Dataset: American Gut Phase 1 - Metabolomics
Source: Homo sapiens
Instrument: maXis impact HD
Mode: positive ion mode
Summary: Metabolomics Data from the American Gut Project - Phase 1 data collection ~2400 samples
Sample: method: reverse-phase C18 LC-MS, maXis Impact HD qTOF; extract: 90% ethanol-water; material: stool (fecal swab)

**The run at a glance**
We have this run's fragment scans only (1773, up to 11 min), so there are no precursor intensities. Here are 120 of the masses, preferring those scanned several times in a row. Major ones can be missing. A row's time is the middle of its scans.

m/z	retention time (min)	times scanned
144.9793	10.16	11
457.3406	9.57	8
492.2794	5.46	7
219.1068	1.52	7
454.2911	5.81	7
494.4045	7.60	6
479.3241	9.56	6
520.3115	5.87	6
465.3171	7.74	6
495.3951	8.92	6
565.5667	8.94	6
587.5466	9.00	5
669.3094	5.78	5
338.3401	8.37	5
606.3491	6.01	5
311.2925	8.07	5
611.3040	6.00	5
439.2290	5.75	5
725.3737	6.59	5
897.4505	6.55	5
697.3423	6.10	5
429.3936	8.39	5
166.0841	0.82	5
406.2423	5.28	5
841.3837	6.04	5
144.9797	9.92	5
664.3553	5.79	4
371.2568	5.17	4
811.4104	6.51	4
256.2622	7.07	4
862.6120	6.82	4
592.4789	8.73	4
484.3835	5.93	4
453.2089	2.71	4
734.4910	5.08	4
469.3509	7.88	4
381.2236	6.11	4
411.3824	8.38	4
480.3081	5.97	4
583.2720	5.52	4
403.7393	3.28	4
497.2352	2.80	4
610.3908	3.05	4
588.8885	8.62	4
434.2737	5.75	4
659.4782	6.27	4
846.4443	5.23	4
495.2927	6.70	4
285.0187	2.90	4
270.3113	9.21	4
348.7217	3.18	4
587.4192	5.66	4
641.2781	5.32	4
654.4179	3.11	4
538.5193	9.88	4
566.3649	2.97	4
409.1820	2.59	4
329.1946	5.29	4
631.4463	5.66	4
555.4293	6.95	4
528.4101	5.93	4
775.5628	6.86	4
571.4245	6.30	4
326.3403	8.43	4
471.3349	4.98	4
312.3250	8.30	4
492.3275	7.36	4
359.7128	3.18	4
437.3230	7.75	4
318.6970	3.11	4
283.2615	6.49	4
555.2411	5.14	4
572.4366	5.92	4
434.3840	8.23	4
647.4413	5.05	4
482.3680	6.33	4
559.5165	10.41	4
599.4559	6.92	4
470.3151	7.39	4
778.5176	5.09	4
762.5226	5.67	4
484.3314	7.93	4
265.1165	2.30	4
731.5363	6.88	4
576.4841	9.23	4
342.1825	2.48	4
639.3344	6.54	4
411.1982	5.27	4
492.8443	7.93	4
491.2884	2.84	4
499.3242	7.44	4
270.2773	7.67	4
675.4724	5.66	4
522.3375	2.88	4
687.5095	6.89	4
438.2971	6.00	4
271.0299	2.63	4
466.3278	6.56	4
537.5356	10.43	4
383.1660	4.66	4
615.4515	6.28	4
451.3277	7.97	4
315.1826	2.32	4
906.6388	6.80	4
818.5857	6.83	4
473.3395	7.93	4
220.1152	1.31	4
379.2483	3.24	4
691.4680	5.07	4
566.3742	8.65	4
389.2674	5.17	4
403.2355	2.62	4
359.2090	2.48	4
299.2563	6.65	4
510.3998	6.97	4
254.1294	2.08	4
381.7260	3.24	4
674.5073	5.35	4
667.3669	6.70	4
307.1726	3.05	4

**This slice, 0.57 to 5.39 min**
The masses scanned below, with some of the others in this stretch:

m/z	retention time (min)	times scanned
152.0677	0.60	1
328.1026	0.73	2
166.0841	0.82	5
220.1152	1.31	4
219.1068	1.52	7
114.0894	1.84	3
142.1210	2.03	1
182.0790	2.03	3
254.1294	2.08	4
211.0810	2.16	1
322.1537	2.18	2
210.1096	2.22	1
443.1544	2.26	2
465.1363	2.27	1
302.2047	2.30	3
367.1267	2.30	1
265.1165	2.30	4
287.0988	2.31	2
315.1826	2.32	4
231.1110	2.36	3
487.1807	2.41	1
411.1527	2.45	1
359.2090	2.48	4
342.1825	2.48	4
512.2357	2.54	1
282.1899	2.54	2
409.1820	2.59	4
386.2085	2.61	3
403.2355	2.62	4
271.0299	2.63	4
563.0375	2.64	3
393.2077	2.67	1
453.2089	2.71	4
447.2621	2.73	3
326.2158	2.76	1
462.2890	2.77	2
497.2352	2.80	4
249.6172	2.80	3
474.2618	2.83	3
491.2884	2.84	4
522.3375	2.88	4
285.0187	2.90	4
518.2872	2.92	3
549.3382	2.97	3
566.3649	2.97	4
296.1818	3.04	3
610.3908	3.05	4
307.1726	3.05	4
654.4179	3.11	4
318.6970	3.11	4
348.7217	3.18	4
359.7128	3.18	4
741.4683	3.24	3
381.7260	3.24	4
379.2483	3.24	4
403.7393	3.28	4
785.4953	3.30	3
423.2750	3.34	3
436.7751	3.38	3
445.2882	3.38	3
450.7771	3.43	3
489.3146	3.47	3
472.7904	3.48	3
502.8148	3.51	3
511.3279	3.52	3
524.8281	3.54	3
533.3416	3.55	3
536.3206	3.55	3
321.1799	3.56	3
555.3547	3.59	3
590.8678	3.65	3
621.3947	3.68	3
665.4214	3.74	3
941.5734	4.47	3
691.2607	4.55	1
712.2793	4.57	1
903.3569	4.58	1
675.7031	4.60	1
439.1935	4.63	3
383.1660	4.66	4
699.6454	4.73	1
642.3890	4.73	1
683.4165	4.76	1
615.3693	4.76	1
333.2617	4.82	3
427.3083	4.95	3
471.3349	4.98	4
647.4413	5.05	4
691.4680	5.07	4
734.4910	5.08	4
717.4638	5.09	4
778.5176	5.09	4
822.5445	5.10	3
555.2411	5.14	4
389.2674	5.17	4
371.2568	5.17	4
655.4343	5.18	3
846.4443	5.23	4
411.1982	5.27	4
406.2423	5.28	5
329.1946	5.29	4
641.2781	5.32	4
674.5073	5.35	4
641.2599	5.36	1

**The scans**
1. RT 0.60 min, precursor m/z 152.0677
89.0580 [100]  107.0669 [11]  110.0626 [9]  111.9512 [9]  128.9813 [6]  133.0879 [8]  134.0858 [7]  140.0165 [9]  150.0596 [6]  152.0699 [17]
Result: Best ion formula, uncertain: C6H11NNaO2+. Another ion of the same compound would help confirm this.

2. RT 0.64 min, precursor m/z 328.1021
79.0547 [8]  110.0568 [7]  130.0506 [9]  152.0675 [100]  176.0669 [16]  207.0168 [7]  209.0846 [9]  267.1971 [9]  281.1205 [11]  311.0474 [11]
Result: Ion formula C14H18NO8+; adduct and structure open. Confidence 0.95. Likely class: Organooxygen compounds.
Fragment ions:
m/z 130.0506 C5H8NO3+
m/z 79.0547 C6H7+

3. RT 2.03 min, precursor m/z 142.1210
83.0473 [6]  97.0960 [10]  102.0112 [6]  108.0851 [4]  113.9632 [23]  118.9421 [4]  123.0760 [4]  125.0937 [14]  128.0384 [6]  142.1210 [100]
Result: Mass differences fit NH3 to 125.0937, C3H9N to 83.0473. Formula: undetermined. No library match.

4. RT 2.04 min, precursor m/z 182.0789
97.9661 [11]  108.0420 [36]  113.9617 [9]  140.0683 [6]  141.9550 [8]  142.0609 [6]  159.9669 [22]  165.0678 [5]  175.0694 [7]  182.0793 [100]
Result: Best ion formula, uncertain: C7H13NNaO3+.

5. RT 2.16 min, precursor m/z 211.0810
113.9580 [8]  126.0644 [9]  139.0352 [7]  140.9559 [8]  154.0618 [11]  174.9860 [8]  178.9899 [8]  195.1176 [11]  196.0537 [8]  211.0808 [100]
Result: Ion formula C8H11N4O3+; adduct and structure open. This scan alone may not settle the call.

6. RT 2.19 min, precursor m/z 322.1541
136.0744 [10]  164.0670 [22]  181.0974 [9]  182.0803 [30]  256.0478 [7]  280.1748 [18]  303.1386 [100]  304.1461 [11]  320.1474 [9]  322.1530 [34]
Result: Best ion formula, uncertain: C19H20N3O2+. This scan alone may not settle the call.

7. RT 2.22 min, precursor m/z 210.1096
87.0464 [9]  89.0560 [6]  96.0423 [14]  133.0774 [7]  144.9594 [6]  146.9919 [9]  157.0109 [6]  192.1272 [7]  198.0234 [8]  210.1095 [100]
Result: Best ion formula, uncertain: C9H17NNaO3+. Another ion of the same compound would help confirm this.

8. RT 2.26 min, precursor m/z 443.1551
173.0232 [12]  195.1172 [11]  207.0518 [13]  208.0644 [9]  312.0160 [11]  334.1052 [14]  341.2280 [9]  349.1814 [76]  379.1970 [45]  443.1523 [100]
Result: Best ion formula, uncertain: C20H27O11+. Another ion of the same compound would help confirm this.

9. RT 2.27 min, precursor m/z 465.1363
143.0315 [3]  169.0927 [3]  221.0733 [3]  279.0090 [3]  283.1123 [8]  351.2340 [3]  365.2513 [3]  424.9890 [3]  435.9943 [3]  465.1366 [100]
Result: Best ion formula, uncertain: C20H26NaO11+. This scan alone may not settle the call.

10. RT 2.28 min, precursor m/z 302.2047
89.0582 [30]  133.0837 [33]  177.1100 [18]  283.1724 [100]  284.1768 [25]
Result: Likely magnesium adduct ion: MgC16H31O2Na+. Confidence 0.53.

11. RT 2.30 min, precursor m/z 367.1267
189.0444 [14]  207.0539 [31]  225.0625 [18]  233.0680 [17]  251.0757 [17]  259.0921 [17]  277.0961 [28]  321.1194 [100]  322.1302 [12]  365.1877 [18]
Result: Best ion formula, uncertain: C20H19N2O5+. This scan alone may not settle the call.

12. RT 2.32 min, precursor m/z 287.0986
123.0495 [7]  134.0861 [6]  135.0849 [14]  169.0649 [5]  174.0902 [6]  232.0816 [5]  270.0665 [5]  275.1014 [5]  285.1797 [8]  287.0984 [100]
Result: Best ion formula, uncertain: C13H16N2NaO4+. Another ion of the same compound would help confirm this.

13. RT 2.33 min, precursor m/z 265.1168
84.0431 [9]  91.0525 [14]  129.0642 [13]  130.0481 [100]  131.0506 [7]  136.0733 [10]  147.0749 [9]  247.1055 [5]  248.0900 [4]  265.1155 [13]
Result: Best ion formula, uncertain: C13H17N2O4+. This scan alone may not settle the call. Much of the strong signal is not assigned to this ion.

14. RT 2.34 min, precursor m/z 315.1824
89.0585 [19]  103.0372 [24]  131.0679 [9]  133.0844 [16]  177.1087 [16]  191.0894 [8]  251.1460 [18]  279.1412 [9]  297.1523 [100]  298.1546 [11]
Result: Likely magnesium adduct ion: MgC15H31O3S+. Confidence 0.50.

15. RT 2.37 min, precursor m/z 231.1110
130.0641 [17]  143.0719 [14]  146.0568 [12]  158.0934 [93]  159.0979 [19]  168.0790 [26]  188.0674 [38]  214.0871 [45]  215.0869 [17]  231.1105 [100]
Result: Best ion formula, uncertain: C11H16N2NaO2+. This scan alone may not settle the call. Confidence 0.68.
Fragment ions:
m/z 231.1105 C11H16N2NaO2+ (precursor)
m/z 188.0674 C9H11NNaO2+ loss of C2H5N
m/z 168.0790 C10H11NNa+ loss of CH5NO2
m/z 158.0934 C9H13NNa+ loss of C2H3NO2
m/z 146.0568 C7H9NNaO+ loss of C4H7NO
m/z 143.0719 C10H9N+•
m/z 130.0641 C9H8N+

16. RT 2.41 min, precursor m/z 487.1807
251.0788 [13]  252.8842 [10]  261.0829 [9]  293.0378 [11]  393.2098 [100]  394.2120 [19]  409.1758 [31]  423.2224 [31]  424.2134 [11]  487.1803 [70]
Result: Best ion formula, uncertain: C21H28N4NaO8+. Another ion of the same compound would help confirm this. Much of the strong signal is not assigned to this ion.

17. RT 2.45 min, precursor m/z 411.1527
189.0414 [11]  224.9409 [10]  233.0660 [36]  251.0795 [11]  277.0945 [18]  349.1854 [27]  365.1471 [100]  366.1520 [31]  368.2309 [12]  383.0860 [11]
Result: Best ion formula, uncertain: C22H23N2O6+. This scan alone may not settle the call. Confidence 0.73.
Ranked candidates for C22H22N2O6 [M+H]+:
COc1cccc(C2NC(C)(C(=O)O)C3C(=O)N(Cc4ccccc4)C(=O)C23)c1O (0.12)
COc1cccc(C2NC(Cc3ccccc3)(C(=O)O)C3C(=O)N(C)C(=O)C23)c1O (0.12)
CCC1(C(=O)O)NC(c2cccc(OC)c2O)C2C(=O)N(c3ccccc3)C(=O)C21 (0.08)
none of these (0.68)
Fragment ions:
m/z 365.1471 C21H21N2O4+ loss of CH2O2
m/z 277.0945 C14H15NO5+•
m/z 251.0795 C15H11N2O2+
m/z 189.0414 C10H7NO3+•

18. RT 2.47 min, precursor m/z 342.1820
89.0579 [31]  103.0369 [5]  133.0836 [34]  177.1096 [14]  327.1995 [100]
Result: Likely magnesium adduct ion: MgC18H28N3S+. Confidence 0.64.

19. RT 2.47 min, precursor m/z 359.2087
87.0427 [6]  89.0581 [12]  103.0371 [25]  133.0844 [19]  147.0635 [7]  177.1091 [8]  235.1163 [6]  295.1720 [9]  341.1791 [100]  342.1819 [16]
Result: Likely magnesium adduct ion: MgC17H35O4S+. Confidence 0.81.

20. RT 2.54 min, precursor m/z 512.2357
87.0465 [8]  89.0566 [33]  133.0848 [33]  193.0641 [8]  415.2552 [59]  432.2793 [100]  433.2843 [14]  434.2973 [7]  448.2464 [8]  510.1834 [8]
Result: Best ion formula, uncertain: C18H42NO13S+.

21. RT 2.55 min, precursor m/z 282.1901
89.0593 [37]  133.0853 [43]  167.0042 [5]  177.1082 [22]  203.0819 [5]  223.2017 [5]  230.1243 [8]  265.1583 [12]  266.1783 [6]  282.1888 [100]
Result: Best ion formula, uncertain: C12H28NO6+.

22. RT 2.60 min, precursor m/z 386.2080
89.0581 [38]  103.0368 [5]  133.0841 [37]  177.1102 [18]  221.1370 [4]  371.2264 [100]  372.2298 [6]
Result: Likely magnesium adduct ion: MgC13H34N2O9+. This scan alone may not settle the call. Confidence 0.70.

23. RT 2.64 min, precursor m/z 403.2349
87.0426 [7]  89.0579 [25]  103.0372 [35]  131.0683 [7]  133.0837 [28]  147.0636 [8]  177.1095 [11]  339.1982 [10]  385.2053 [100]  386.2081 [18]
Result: Likely magnesium adduct ion: MgC14H36N4O6Na+. Confidence 0.73.

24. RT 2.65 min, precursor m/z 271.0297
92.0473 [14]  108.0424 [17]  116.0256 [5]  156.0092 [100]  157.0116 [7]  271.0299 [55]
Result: sulfamethizole, Cc1nnc(NS(=O)(=O)c2ccc(N)cc2)s1; C9H10N4O2S2, [M+H]+. No standard was run. Confidence 0.94. Likely class: Benzene and substituted derivatives.
Ranked candidates for C9H10N4O2S2 [M+H]+:
sulfamethizole, Cc1nnc(NS(=O)(=O)c2ccc(N)cc2)s1 (0.94)
none of these (0.06)
Fragment ions:
m/z 271.0299 C9H11N4O2S2+ (precursor)
m/z 156.0092 C4H4N4OS+•
m/z 108.0424 C4H4N4+•

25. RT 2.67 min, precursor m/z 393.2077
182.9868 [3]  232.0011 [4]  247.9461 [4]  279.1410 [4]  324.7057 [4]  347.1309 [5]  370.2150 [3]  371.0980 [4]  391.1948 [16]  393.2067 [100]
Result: Best ion formula, uncertain: C16H34NaO9+. Another ion of the same compound would help confirm this.

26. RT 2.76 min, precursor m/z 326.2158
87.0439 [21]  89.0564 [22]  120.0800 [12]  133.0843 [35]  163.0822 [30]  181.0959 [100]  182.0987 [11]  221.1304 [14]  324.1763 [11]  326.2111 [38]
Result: Best ion formula, uncertain: C14H32NO7+. This scan alone may not settle the call.

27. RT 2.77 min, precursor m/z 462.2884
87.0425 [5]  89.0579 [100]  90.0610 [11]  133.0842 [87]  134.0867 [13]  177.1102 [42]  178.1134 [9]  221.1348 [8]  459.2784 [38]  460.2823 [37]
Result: Best ion formula, uncertain: C19H44NO11+. This scan alone may not settle the call. Much of the strong signal is not assigned to this ion.

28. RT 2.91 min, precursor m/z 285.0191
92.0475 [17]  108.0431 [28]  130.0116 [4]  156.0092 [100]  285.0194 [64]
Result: Tentatively Sulfachloropyridazine, Nc1ccc(S(=O)(=O)Nc2ccc(Cl)nn2)cc1 (C10H9ClN4O2S, [M+H]+). This scan alone may not settle the call. Confidence 0.51.
Ranked candidates for C10H9ClN4O2S [M+H]+:
Sulfachloropyridazine, Nc1ccc(S(=O)(=O)Nc2ccc(Cl)nn2)cc1 (0.51)
Sulfaclozine, Nc1ccc(S(=O)(=O)Nc2cncc(Cl)n2)cc1 (0.30)
none of these (0.19)
Fragment ions:
m/z 285.0194 C10H10ClN4O2S+ (precursor)
m/z 108.0431 C4H4N4+•

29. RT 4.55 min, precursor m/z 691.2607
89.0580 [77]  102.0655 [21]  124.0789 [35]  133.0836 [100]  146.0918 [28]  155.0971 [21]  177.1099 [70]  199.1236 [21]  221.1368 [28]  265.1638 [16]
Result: Small ions: 146.0918 C5H12N3O2+, 102.0655 C3H8N3O+. Formula: undetermined. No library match.

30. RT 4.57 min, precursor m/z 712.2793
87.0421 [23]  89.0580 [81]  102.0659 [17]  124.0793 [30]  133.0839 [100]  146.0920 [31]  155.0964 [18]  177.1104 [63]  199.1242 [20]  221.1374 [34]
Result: Best ion formula, uncertain: C38H42N5O7S+. Confidence 0.61.
Fragment ions:
m/z 146.0920 C5H12N3O2+
m/z 102.0659 C3H8N3O+

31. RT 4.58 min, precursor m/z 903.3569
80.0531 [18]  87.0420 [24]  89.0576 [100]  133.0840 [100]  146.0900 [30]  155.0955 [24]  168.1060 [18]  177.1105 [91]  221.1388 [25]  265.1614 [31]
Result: Formula: undetermined. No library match.

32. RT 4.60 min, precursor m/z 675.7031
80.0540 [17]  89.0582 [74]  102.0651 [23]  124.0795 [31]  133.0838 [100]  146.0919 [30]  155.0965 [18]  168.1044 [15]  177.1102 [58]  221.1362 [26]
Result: Small ions: 146.0919 C5H12N3O2+, 102.0651 C3H8N3O+. Formula: undetermined. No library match.

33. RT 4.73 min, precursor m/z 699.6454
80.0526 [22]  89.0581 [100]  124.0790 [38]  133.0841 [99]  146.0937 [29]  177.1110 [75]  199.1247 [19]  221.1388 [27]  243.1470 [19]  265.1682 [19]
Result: Formula: undetermined. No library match.

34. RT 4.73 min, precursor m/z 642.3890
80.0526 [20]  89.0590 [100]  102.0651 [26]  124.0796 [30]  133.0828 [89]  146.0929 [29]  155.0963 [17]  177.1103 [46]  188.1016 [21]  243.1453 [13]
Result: Small ions: 102.0651 C3H8N3O+, 89.0590 C4H9O2+. Often a marker: 89.0590 (polyethylene glycol unit); isomers are possible. Formula: undetermined. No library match.

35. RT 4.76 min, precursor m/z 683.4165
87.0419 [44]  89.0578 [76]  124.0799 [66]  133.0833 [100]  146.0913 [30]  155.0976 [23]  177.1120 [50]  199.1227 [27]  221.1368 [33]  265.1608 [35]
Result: Small ions: 146.0913 C5H12N3O2+. Formula: undetermined. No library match.

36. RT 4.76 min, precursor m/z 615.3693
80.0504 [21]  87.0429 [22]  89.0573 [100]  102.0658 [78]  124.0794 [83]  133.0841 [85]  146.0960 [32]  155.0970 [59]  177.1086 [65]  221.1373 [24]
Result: Small ions: 146.0960 C10H12N+, 87.0429 C4H7O2+. Formula: undetermined. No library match.

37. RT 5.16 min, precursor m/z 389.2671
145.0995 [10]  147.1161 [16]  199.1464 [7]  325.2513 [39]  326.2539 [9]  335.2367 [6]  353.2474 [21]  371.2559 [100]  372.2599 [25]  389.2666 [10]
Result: Ion formula C24H37O4+; adduct and structure open. Confidence 1.00. Likely class: Steroids and steroid derivatives.
Fragment ions:
m/z 389.2666 C24H37O4+ (precursor)
m/z 371.2559 C24H35O3+ loss of H2O
m/z 353.2474 C24H33O2+ loss of 2 H2O
m/z 335.2367 C24H31O+ loss of 3 H2O
m/z 325.2513 C23H33O+ loss of CH2O2 + H2O
m/z 147.1161 C11H15+

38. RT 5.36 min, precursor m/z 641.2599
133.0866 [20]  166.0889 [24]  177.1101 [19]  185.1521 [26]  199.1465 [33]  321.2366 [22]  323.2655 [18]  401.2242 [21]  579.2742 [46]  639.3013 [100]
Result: Formula: undetermined. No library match.

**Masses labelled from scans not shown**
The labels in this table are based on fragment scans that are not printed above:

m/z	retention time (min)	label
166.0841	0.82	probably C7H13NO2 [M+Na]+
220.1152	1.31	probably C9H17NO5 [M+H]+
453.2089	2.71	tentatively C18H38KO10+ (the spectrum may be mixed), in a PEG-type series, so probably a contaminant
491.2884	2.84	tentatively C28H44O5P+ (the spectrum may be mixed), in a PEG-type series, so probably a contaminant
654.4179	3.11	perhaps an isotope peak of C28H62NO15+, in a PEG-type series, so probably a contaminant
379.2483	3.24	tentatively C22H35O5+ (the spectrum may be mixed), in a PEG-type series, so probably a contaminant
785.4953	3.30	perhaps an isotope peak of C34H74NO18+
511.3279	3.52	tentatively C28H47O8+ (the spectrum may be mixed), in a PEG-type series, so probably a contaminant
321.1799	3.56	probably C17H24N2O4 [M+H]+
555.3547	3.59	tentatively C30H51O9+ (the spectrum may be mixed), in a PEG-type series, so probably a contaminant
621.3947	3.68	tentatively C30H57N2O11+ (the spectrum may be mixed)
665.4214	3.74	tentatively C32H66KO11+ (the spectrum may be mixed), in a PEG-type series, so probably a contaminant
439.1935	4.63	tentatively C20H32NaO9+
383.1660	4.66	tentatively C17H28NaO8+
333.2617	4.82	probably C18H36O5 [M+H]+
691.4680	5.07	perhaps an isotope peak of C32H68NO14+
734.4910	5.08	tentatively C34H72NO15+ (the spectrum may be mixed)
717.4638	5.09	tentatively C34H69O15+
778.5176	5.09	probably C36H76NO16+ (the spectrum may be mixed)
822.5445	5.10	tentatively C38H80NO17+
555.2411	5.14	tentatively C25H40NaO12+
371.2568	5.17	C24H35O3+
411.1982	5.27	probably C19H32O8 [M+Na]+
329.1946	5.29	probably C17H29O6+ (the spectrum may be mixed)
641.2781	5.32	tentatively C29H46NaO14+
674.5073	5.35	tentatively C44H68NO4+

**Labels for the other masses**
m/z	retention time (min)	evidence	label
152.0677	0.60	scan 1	tentatively C6H11NNaO2+
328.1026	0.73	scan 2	C14H18NO8+
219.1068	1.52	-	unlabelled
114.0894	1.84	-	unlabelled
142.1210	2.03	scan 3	unlabelled
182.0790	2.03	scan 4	tentatively C7H13NNaO3+
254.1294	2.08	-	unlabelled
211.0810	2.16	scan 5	probably C8H11N4O3+
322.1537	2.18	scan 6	tentatively C19H20N3O2+
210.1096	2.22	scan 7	tentatively C9H17NNaO3+
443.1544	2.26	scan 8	tentatively C20H27O11+
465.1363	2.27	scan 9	tentatively C20H26NaO11+
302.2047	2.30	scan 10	probably a magnesium adduct ion
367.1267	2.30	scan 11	tentatively C20H19N2O5+
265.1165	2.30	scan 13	tentatively C13H17N2O4+ (the spectrum may be mixed)
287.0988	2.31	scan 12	tentatively C13H16N2NaO4+
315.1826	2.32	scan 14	probably a magnesium adduct ion, in a PEG-type series, so probably a contaminant
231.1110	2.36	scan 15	tentatively C11H16N2NaO2+
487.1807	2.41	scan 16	tentatively C21H28N4NaO8+ (the spectrum may be mixed)
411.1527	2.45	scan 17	tentatively C22H23N2O6+
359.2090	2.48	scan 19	probably a magnesium adduct ion, in a PEG-type series, so probably a contaminant
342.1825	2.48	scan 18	probably a magnesium adduct ion, in a PEG-type series, so probably a contaminant
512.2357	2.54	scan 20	tentatively C18H42NO13S+
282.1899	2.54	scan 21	tentatively C12H28NO6+
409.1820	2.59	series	probably a PEG-type polymer or detergent, in a series with steps of C2H4O
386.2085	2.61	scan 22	probably a magnesium adduct ion, in a PEG-type series, so probably a contaminant
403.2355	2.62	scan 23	probably a magnesium adduct ion, in a PEG-type series, so probably a contaminant
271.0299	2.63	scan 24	sulfamethizole, C9H10N4O2S2 [M+H]+, often an added standard
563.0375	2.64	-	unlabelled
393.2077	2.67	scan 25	tentatively C16H34NaO9+
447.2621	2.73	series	probably a PEG-type polymer or detergent, in a series with steps of C2H4O
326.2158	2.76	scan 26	tentatively C14H32NO7+
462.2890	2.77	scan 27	tentatively C19H44NO11+ (the spectrum may be mixed), in a PEG-type series, so probably a contaminant
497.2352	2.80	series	probably a PEG-type polymer or detergent, in a series with steps of C2H4O
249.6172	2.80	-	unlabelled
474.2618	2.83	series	probably a PEG-type polymer or detergent, in a series with steps of C2H4O
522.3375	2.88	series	probably a PEG-type polymer or detergent, in a series with steps of C2H4O
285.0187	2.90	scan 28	tentatively Sulfachloropyridazine, C10H9ClN4O2S [M+H]+, often an added standard
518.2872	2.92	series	probably a PEG-type polymer or detergent, in a series with steps of C2H4O
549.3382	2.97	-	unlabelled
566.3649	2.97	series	probably a PEG-type polymer or detergent, in a series with steps of C2H4O
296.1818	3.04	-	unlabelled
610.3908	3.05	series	probably a PEG-type polymer or detergent, in a series with steps of C2H4O
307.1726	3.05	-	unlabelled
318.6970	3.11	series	probably a PEG-type polymer or detergent, in a series with steps of C2H4O
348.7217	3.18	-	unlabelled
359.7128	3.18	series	probably a PEG-type polymer or detergent, in a series with steps of C2H4O
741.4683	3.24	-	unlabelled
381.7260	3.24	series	probably a PEG-type polymer or detergent, in a series with steps of C2H4O
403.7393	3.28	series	probably a PEG-type polymer or detergent, in a series with steps of C2H4O
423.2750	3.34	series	probably a PEG-type polymer or detergent, in a series with steps of C2H4O
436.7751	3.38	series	probably a PEG-type polymer or detergent, in a series with steps of C2H4O
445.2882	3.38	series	probably a PEG-type polymer or detergent, in a series with steps of C2H4O
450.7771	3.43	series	probably a PEG-type polymer or detergent, in a series with steps of C2H4O
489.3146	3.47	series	probably a PEG-type polymer or detergent, in a series with steps of C2H4O
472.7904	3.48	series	probably a PEG-type polymer or detergent, in a series with steps of C2H4O
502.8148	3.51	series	probably a PEG-type polymer or detergent, in a series with steps of C2H4O
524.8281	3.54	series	probably a PEG-type polymer or detergent, in a series with steps of C2H4O
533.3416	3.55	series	probably a PEG-type polymer or detergent, in a series with steps of C2H4O
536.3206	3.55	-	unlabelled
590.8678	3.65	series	probably a PEG-type polymer or detergent, in a series with steps of C2H4O
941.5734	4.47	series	probably a PEG-type polymer or detergent, in a series with steps of C2H4O
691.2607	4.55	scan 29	unlabelled
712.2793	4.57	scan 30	tentatively C38H42N5O7S+
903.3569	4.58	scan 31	unlabelled
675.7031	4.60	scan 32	unlabelled
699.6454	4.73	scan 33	unlabelled
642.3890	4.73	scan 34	unlabelled
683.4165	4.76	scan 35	unlabelled
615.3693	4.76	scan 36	unlabelled
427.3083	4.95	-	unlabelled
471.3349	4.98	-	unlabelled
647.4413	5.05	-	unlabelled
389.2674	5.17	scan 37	C24H37O4+
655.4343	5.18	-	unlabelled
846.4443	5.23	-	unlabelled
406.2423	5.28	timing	probably [M+NH4]+ of the molecule that gives 411.1982 (C19H32O8)
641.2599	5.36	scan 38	unlabelled

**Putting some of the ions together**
- At 5.27 min, 2 masses probably come from one molecule, C19H32O8: 411.1982 [M+Na]+ and 406.2423 [M+NH4]+.